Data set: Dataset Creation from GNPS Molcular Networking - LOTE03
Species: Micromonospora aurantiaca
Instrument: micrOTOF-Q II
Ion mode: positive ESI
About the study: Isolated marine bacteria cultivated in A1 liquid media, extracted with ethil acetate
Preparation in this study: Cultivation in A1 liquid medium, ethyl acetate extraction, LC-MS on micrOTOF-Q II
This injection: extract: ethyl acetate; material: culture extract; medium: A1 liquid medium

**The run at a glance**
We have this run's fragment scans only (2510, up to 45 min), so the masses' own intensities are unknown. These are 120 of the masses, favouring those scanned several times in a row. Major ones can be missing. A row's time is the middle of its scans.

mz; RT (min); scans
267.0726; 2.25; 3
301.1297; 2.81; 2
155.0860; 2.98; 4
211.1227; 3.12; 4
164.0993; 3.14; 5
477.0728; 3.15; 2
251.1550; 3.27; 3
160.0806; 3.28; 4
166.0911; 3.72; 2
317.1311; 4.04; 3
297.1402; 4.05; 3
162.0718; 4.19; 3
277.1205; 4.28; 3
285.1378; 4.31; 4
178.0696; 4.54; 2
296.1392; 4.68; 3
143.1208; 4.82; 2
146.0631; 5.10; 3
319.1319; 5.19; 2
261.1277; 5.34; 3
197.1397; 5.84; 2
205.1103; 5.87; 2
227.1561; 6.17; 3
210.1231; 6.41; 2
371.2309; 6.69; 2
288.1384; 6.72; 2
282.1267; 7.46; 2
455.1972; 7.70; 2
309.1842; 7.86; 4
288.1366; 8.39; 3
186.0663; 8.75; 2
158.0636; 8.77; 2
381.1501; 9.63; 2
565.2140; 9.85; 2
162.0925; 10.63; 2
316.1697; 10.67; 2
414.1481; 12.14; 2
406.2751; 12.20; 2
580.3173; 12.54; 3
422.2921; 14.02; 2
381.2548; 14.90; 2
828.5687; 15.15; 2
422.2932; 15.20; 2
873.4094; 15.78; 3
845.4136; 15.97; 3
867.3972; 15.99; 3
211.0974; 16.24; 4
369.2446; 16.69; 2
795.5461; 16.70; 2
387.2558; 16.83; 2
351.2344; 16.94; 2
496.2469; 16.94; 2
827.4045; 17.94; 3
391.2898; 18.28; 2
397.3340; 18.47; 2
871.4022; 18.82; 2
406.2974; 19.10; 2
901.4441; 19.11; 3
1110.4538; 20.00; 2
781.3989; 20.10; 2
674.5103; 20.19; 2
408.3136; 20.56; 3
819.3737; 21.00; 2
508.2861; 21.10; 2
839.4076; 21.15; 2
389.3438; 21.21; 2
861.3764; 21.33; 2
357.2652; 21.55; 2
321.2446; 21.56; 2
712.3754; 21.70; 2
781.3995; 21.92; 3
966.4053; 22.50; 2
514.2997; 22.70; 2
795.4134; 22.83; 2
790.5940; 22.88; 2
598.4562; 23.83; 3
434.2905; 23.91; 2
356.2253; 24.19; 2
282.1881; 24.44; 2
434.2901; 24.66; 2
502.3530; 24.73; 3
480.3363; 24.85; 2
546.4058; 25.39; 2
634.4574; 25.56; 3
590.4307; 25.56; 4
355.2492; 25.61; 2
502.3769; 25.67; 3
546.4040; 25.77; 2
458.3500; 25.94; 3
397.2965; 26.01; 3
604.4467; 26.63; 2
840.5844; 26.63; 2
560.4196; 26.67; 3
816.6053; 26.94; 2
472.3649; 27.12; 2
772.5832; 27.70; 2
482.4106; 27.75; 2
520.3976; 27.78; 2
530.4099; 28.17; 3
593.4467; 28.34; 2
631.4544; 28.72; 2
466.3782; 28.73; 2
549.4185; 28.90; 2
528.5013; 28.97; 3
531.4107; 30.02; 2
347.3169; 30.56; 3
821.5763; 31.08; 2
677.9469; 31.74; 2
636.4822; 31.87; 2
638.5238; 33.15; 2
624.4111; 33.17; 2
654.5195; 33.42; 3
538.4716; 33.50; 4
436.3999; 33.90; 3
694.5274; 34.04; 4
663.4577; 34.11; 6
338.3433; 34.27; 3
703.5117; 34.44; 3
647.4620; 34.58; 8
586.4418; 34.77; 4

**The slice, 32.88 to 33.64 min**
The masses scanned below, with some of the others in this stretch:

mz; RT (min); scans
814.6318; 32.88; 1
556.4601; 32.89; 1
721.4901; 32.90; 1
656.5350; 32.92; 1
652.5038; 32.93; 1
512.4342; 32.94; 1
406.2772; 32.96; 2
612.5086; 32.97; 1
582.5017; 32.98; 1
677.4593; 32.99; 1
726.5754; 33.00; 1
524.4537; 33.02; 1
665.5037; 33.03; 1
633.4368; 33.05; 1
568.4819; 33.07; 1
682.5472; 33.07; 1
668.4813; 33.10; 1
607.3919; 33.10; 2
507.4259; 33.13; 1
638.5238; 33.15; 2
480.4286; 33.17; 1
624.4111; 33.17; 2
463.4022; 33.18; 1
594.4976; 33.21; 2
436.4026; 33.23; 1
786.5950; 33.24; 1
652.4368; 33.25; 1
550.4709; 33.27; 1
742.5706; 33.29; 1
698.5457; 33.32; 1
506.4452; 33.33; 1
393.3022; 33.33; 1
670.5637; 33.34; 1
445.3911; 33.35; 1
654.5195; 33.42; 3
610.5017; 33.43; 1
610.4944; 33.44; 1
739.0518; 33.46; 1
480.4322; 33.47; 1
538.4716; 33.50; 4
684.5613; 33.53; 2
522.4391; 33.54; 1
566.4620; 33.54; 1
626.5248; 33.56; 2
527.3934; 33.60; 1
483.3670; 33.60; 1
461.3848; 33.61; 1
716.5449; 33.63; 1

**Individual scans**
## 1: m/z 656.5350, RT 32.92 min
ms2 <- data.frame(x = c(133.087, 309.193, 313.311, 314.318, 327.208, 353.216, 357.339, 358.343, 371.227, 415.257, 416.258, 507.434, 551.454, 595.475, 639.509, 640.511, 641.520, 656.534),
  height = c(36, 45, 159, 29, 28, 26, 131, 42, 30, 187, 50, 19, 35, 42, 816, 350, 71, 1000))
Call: Tentatively CCCCCCCCCCCCCCCCOCCOCCOCCOCCOCCOCCOCCOCCOCCO or a related isomer (C34H70O10, [M+NH4]+). Likely class: Organooxygen compounds.
Fragment ions: 313.311 C20H41O2+; 357.339 C22H45O3+; 415.257 C18H39O10+; 551.454 C30H63O8+; 595.475 C32H67O9+ (loss of C2H7NO); 639.509 C34H71O10+ (loss of NH3); 656.534 C34H74NO10+ precursor

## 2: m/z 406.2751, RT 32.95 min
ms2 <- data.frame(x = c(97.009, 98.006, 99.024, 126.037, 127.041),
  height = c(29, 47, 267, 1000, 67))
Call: Candidate ion formulas, none certain: C19H40N3O4S+ 0.27. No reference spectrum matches.

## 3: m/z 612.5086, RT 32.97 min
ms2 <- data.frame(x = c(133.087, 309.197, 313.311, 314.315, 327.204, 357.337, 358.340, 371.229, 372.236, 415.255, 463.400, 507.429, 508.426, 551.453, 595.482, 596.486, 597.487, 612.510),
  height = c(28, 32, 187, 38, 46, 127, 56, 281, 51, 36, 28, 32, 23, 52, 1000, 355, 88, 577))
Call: Tentatively CCCCCCCCCCCCCCCCOCCOCCOCCOCCOCCOCCOCCOCCO or a related isomer (C32H66O9, [M+NH4]+). Likely class: Organooxygen compounds.
Fragment ions: 313.311 C20H41O2+; 327.204 C14H31O8+; 371.229 C16H35O9+; 551.453 C30H63O8+ (loss of C2H7NO); 595.482 C32H67O9+ (loss of NH3); 612.510 C32H70NO9+ precursor

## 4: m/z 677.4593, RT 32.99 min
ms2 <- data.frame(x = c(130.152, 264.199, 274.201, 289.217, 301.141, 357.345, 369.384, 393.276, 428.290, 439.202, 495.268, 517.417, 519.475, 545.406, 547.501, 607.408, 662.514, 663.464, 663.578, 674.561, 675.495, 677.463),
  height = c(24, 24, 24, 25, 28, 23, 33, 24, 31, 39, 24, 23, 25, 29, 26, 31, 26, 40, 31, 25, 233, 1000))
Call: Appears at about the same time as scan 1, and the two masses fit one molecule, C34H70O10, as [M+NH4]+ there and [M+K]+ here. So this ion is probably C34H70KO10+.

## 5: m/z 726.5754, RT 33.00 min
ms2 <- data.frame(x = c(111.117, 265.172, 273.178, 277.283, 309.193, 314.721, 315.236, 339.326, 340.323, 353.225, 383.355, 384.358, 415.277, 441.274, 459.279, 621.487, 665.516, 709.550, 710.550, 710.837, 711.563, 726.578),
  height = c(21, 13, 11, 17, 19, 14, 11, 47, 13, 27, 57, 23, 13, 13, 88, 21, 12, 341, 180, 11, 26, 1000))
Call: Best ion formula, uncertain: C38H80NO11+.
Fragment ions: 111.117 C8H15+; 309.193 C14H29O7+; 339.326 C22H43O2+; 459.279 C20H43O11+; 709.550 C38H77O11+ (loss of NH3); 710.550 C37H76NO11+ (loss of CH4); 726.578 C38H80NO11+ precursor

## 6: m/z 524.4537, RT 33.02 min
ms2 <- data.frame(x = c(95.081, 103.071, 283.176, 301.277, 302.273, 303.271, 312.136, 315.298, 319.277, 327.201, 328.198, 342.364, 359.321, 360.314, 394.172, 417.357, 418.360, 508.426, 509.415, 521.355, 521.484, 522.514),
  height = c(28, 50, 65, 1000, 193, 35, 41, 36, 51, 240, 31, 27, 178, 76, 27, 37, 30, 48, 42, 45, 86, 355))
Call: Best ion formula, uncertain: C28H62NO7+. A better scan would help confirm this. Much of the strong signal is not assigned to this ion.

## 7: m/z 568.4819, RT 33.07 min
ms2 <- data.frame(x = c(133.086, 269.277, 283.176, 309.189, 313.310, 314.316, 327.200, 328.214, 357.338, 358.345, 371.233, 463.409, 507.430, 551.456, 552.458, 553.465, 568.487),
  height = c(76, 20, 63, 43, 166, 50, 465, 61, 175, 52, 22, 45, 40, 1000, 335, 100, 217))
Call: Tentatively CCCCCCCCCCCCCCCCOCCOCCOCCOCCOCCOCCOCCO or a related isomer (C30H62O8, [M+NH4]+). Likely class: Organooxygen compounds.
Fragment ions: 283.176 C12H27O7+; 327.200 C14H31O8+; 507.430 C28H59O7+ (loss of C2H7NO); 551.456 C30H63O8+ (loss of NH3)

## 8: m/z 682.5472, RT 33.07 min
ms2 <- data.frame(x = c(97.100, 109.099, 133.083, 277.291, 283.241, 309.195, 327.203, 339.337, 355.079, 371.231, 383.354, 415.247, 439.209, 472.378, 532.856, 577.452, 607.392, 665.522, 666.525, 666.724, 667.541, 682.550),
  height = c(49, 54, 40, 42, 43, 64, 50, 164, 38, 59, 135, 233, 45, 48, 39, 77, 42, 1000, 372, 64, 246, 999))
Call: Best ion formula, uncertain: C36H76NO10+. A better scan would help confirm this.
Fragment ions: 97.100 C7H13+; 277.291 C20H37+; 283.241 C21H31+; 327.203 C14H31O8+; 665.522 C36H73O10+ (loss of NH3); 682.550 C36H76NO10+ precursor

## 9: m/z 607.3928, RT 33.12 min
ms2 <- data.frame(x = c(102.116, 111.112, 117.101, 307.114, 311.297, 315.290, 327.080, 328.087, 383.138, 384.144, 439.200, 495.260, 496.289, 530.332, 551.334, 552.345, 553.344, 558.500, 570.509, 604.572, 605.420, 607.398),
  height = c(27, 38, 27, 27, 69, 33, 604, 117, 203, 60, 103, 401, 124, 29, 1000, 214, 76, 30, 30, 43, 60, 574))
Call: Best ion formula, uncertain: C38H56O4P+.
Fragment ions: 383.138 C22H24O4P+; 439.200 C26H32O4P+; 551.334 C34H48O4P+ (loss of C4H8); 553.344 C34H50O4P+ (loss of C4H6); 607.398 C38H56O4P+ precursor
Candidates for C38H55O4P [M+H]+, with the chance of each: (2-tert-butylphenyl) bis(2,4-ditert-butylphenyl) phosphate, CC(C)(C)c1ccc(OP(=O)(Oc2ccccc2C(C)(C)C)Oc2ccc(C(C)(C)C)cc2C(C)(C)C)c(C(C)(C)C)c1: 0.21; other: 0.79

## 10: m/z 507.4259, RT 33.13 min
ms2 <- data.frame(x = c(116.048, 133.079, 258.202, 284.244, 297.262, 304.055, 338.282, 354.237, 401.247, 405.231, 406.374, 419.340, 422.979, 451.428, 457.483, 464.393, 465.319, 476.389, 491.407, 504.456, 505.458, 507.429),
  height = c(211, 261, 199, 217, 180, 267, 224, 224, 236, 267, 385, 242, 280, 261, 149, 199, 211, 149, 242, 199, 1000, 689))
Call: Best ion formula, uncertain: C28H59O7+. Another ion of the same compound would help confirm this. Much of the strong signal is not assigned to this ion.

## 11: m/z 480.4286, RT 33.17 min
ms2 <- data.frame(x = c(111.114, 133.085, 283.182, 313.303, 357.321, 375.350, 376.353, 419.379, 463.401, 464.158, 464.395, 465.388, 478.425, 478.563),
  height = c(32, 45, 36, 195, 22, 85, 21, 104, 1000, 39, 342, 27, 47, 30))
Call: Best ion formula, uncertain: C26H58NO6+.
Fragment ions: 463.401 C26H55O6+ (loss of NH3); 464.395 C25H54NO6+ (loss of CH4)

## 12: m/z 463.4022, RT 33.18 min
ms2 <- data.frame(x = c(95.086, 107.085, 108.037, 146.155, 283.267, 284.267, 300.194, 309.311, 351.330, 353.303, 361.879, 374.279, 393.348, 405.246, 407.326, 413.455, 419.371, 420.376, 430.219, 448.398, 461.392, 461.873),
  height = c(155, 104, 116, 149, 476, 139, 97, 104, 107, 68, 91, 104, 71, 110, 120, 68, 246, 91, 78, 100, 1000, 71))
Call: Best ion formula, uncertain: C26H55O6+. Another ion of the same compound would help confirm this.

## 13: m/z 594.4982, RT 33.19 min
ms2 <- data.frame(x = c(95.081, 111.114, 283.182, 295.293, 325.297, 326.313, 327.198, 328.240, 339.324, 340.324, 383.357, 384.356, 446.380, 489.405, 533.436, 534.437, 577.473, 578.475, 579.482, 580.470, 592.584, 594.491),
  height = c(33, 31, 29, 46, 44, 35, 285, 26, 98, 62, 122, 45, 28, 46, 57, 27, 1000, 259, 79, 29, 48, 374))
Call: Tentatively CCCCCCCCC=CCCCCCCCCOCCOCCOCCOCCOCCOCCOCCO or a related isomer (C32H64O8, [M+NH4]+).
Fragment ions: 533.436 C30H61O7+ (loss of C2H7NO); 577.473 C32H65O8+ (loss of NH3); 594.491 C32H68NO8+ precursor

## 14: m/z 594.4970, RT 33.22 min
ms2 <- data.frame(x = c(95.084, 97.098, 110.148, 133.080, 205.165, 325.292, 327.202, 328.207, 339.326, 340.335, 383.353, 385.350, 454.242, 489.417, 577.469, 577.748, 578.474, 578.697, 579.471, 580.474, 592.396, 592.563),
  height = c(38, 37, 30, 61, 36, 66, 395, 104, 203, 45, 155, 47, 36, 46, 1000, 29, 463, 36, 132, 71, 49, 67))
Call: Tentatively CCCCCCCCC=CCCCCCCCCOCCOCCOCCOCCOCCOCCOCCO or a related isomer (C32H64O8, [M+NH4]+).
Fragment ions: 325.292 C24H37+; 327.202 C14H31O8+; 489.417 C28H57O6+; 577.469 C32H65O8+ (loss of NH3); 580.474 C31H66NO8+ (loss of CH2)

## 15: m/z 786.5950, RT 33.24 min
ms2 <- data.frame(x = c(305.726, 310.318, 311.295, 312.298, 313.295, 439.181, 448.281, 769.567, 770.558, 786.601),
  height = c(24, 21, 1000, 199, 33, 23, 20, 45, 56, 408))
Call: Likely formula C40H80O13 ([M+NH4]+, ion C40H84NO13+).
Fragment ions: 311.295 C20H39O2+; 769.567 C40H81O13+ (loss of NH3); 770.558 C39H80NO13+ (loss of CH4); 786.601 C40H84NO13+ precursor
Candidates for C40H80O13 [M+NH4]+, with the chance of each: CCCCCCCCCCCCCCCCCC(=O)OCCOCCOCCOCCOCCOCCOCCOCCOCCOCCOCCO: 0.46; other: 0.54

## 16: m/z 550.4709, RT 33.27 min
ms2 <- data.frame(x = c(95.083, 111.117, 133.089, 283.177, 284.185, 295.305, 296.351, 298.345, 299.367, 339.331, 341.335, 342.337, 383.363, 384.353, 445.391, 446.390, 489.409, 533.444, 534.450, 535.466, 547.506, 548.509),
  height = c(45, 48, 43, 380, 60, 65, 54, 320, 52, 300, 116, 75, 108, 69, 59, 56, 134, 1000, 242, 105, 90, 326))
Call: Best ion formula, uncertain: C30H64NO7+. A better scan would help confirm this.
Fragment ions: 111.117 C8H15+; 283.177 C12H27O7+; 284.185 C15H26NO4+; 298.345 C20H44N+; 342.337 C21H44NO2+; 445.391 C26H53O5+; 446.390 C25H52NO5+; 533.444 C30H61O7+ (loss of NH3)

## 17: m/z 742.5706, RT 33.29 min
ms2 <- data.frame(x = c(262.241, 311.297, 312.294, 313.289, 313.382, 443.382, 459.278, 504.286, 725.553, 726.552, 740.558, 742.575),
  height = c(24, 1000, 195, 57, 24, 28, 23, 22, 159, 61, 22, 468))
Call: Tentatively CCCCCCCCCCCCCCCCCC(=O)OCCOCCOCCOCCOCCOCCOCCOCCOCCOCCO or a related isomer (C38H76O12, [M+NH4]+). Likely class: Fatty Acyls.
Fragment ions: 311.297 C20H39O2+; 313.289 C23H37+; 742.575 C38H80NO12+ precursor

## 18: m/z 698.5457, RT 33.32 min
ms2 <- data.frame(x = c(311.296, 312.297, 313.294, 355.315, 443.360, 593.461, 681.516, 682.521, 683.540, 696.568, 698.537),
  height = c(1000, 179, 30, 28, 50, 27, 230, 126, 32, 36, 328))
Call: Tentatively CCCCCCCCCCCCCCCCCC(=O)OCCOCCOCCOCCOCCOCCOCCOCCOCCO or a related isomer (C36H72O11, [M+NH4]+). Likely class: Fatty Acyls.
Fragment ions: 311.296 C20H39O2+; 681.516 C36H73O11+ (loss of NH3); 698.537 C36H76NO11+ precursor

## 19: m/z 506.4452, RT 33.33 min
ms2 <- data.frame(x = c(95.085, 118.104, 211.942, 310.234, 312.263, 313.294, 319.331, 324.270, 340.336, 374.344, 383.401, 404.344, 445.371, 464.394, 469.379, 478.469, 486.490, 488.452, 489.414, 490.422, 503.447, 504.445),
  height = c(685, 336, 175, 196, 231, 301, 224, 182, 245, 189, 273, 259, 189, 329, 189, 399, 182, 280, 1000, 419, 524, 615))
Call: Best ion formula, uncertain: C28H60NO6+. A better scan would help confirm this.

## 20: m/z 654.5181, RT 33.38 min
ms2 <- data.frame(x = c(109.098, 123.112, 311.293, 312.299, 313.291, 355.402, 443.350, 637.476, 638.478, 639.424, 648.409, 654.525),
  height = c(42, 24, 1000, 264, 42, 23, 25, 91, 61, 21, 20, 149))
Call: Tentatively CCCCCCCCCCCCCCCCCC(=O)OCCOCCOCCOCCOCCOCCOCCOCCO or a related isomer (C34H68O10, [M+NH4]+).
Fragment ions: 311.293 C20H39O2+; 313.291 C23H37+; 638.478 C33H68NO10+ (loss of CH4)

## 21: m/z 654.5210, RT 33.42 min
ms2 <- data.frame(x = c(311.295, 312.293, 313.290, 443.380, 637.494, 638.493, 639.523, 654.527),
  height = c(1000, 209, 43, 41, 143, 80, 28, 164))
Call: The ion is C34H72NO10+.
Fragment ions: 311.295 C20H39O2+; 312.293 C19H38NO2+; 313.290 C23H37+; 637.494 C34H69O10+ (loss of NH3)

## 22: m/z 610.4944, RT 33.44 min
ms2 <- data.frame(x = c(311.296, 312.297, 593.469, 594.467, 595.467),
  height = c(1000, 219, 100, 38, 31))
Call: Tentatively CCCCCCCCCCCCCCCCCC(=O)OCCOCCOCCOCCOCCOCCOCCO or a related isomer (C32H64O9, [M+NH4]+). Likely class: Fatty Acyls.
Fragment ions: 311.296 C20H39O2+; 593.469 C32H65O9+ (loss of NH3)

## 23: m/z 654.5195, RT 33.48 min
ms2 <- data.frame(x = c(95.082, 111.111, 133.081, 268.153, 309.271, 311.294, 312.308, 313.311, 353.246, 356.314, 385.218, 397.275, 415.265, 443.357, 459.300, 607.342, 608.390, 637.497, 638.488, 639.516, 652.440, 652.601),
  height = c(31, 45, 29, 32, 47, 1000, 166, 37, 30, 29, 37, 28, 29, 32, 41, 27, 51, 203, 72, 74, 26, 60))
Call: [M+NH4]+ of C34H68O10; probably CCCCCCCCCCCCCCCCCC(=O)OCCOCCOCCOCCOCCOCCOCCOCCO or a near isomer.
Fragment ions: 311.294 C20H39O2+; 637.497 C34H69O10+ (loss of NH3); 638.488 C33H68NO10+ (loss of CH4)

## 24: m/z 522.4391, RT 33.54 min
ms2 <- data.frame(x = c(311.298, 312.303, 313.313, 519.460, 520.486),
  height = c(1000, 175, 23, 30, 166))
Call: The ion is C28H60NO7+. A better scan would help confirm this.

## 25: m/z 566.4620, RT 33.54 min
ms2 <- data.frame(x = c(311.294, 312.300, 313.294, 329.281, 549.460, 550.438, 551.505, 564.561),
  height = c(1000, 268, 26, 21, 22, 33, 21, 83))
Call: Tentatively CCCCCCCCCCCCCCCCCC(=O)OCCOCCOCCOCCOCCOCCO or a related isomer (C30H60O8, [M+NH4]+). Likely class: Fatty Acyls.
Fragment ions: 311.294 C20H39O2+

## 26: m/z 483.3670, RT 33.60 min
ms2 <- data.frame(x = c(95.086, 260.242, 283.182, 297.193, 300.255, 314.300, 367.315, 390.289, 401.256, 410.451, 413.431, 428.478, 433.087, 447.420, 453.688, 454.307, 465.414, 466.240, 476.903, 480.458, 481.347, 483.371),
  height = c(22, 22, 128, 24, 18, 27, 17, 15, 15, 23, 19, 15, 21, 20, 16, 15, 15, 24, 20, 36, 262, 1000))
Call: The ion is C26H52NaO6+. Another ion of the same compound would help confirm this.

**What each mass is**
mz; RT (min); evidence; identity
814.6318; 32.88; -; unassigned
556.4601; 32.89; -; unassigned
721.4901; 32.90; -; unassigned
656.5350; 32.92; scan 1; tentatively CCCCCCCCCCCCCCCCOCCOCCOCCOCCOCCOCCOCCOCCOCCO or an isomer, C34H70O10 [M+NH4]+, usually a lab contaminant
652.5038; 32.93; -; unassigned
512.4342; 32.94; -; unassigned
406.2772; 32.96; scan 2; unassigned
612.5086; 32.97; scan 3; tentatively CCCCCCCCCCCCCCCCOCCOCCOCCOCCOCCOCCOCCOCCO or an isomer, C32H66O9 [M+NH4]+, usually a lab contaminant
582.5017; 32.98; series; likely an ethoxylated polymer, one of a series 44.026 Da apart in neutral mass
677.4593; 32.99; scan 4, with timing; probably [M+K]+ of the molecule that gives 656.5350 (tentatively CCCCCCCCCCCCCCCCOCCOCCOCCOCCOCCOCCOCCOCCOCCO or an isomer), usually a lab contaminant
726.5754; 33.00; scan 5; tentatively C38H80NO11+, in a PEG-type series, so probably a contaminant
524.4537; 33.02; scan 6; tentatively C28H62NO7+ (the spectrum may be mixed), in a PEG-type series, so probably a contaminant
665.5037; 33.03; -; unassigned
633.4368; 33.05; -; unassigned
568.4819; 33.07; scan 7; tentatively CCCCCCCCCCCCCCCCOCCOCCOCCOCCOCCOCCOCCO or an isomer, C30H62O8 [M+NH4]+, usually a lab contaminant
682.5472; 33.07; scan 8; tentatively C36H76NO10+, in a PEG-type series, so probably a contaminant
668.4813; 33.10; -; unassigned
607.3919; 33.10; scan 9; tentatively C38H56O4P+
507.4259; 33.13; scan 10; tentatively C28H59O7+ (the spectrum may be mixed)
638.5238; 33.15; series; likely an ethoxylated polymer, one of a series 44.026 Da apart in neutral mass
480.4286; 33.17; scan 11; tentatively C26H58NO6+, in a PEG-type series, so probably a contaminant
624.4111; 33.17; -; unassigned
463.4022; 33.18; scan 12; tentatively C26H55O6+
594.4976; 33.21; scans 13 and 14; tentatively CCCCCCCCC=CCCCCCCCCOCCOCCOCCOCCOCCOCCOCCO or an isomer, C32H64O8 [M+NH4]+, usually a lab contaminant
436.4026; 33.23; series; likely an ethoxylated polymer, one of a series 44.026 Da apart in neutral mass
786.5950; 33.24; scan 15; probably C40H80O13 [M+NH4]+
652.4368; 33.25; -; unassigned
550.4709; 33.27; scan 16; tentatively C30H64NO7+, in a PEG-type series, so probably a contaminant
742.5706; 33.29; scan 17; tentatively CCCCCCCCCCCCCCCCCC(=O)OCCOCCOCCOCCOCCOCCOCCOCCOCCOCCO or an isomer, C38H76O12 [M+NH4]+, usually a lab contaminant
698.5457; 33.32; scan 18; tentatively CCCCCCCCCCCCCCCCCC(=O)OCCOCCOCCOCCOCCOCCOCCOCCOCCO or an isomer, C36H72O11 [M+NH4]+, usually a lab contaminant
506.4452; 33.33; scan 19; tentatively C28H60NO6+, in a PEG-type series, so probably a contaminant
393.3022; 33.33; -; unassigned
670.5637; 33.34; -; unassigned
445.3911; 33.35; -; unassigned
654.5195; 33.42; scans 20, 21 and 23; likely CCCCCCCCCCCCCCCCCC(=O)OCCOCCOCCOCCOCCOCCOCCOCCO or an isomer, C34H68O10 [M+NH4]+, usually a lab contaminant
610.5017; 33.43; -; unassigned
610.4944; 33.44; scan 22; tentatively CCCCCCCCCCCCCCCCCC(=O)OCCOCCOCCOCCOCCOCCOCCO or an isomer, C32H64O9 [M+NH4]+, usually a lab contaminant
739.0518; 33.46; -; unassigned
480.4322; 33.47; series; likely an ethoxylated polymer, one of a series 44.026 Da apart in neutral mass
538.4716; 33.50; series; likely an ethoxylated polymer, one of a series 44.026 Da apart in neutral mass
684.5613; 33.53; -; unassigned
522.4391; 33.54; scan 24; probably C28H60NO7+
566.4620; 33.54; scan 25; tentatively CCCCCCCCCCCCCCCCCC(=O)OCCOCCOCCOCCOCCOCCO or an isomer, C30H60O8 [M+NH4]+, usually a lab contaminant
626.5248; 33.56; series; likely an ethoxylated polymer, one of a series 44.026 Da apart in neutral mass
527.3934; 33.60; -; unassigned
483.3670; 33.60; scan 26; probably C26H52NaO6+
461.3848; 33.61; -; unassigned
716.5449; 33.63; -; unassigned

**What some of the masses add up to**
- At 32.92 min, 2 masses probably come from one molecule, tentatively CCCCCCCCCCCCCCCCOCCOCCOCCOCCOCCOCCOCCOCCOCCO or an isomer (C34H70O10), usually a lab contaminant: 656.5350 [M+NH4]+ and 677.4593 [M+K]+.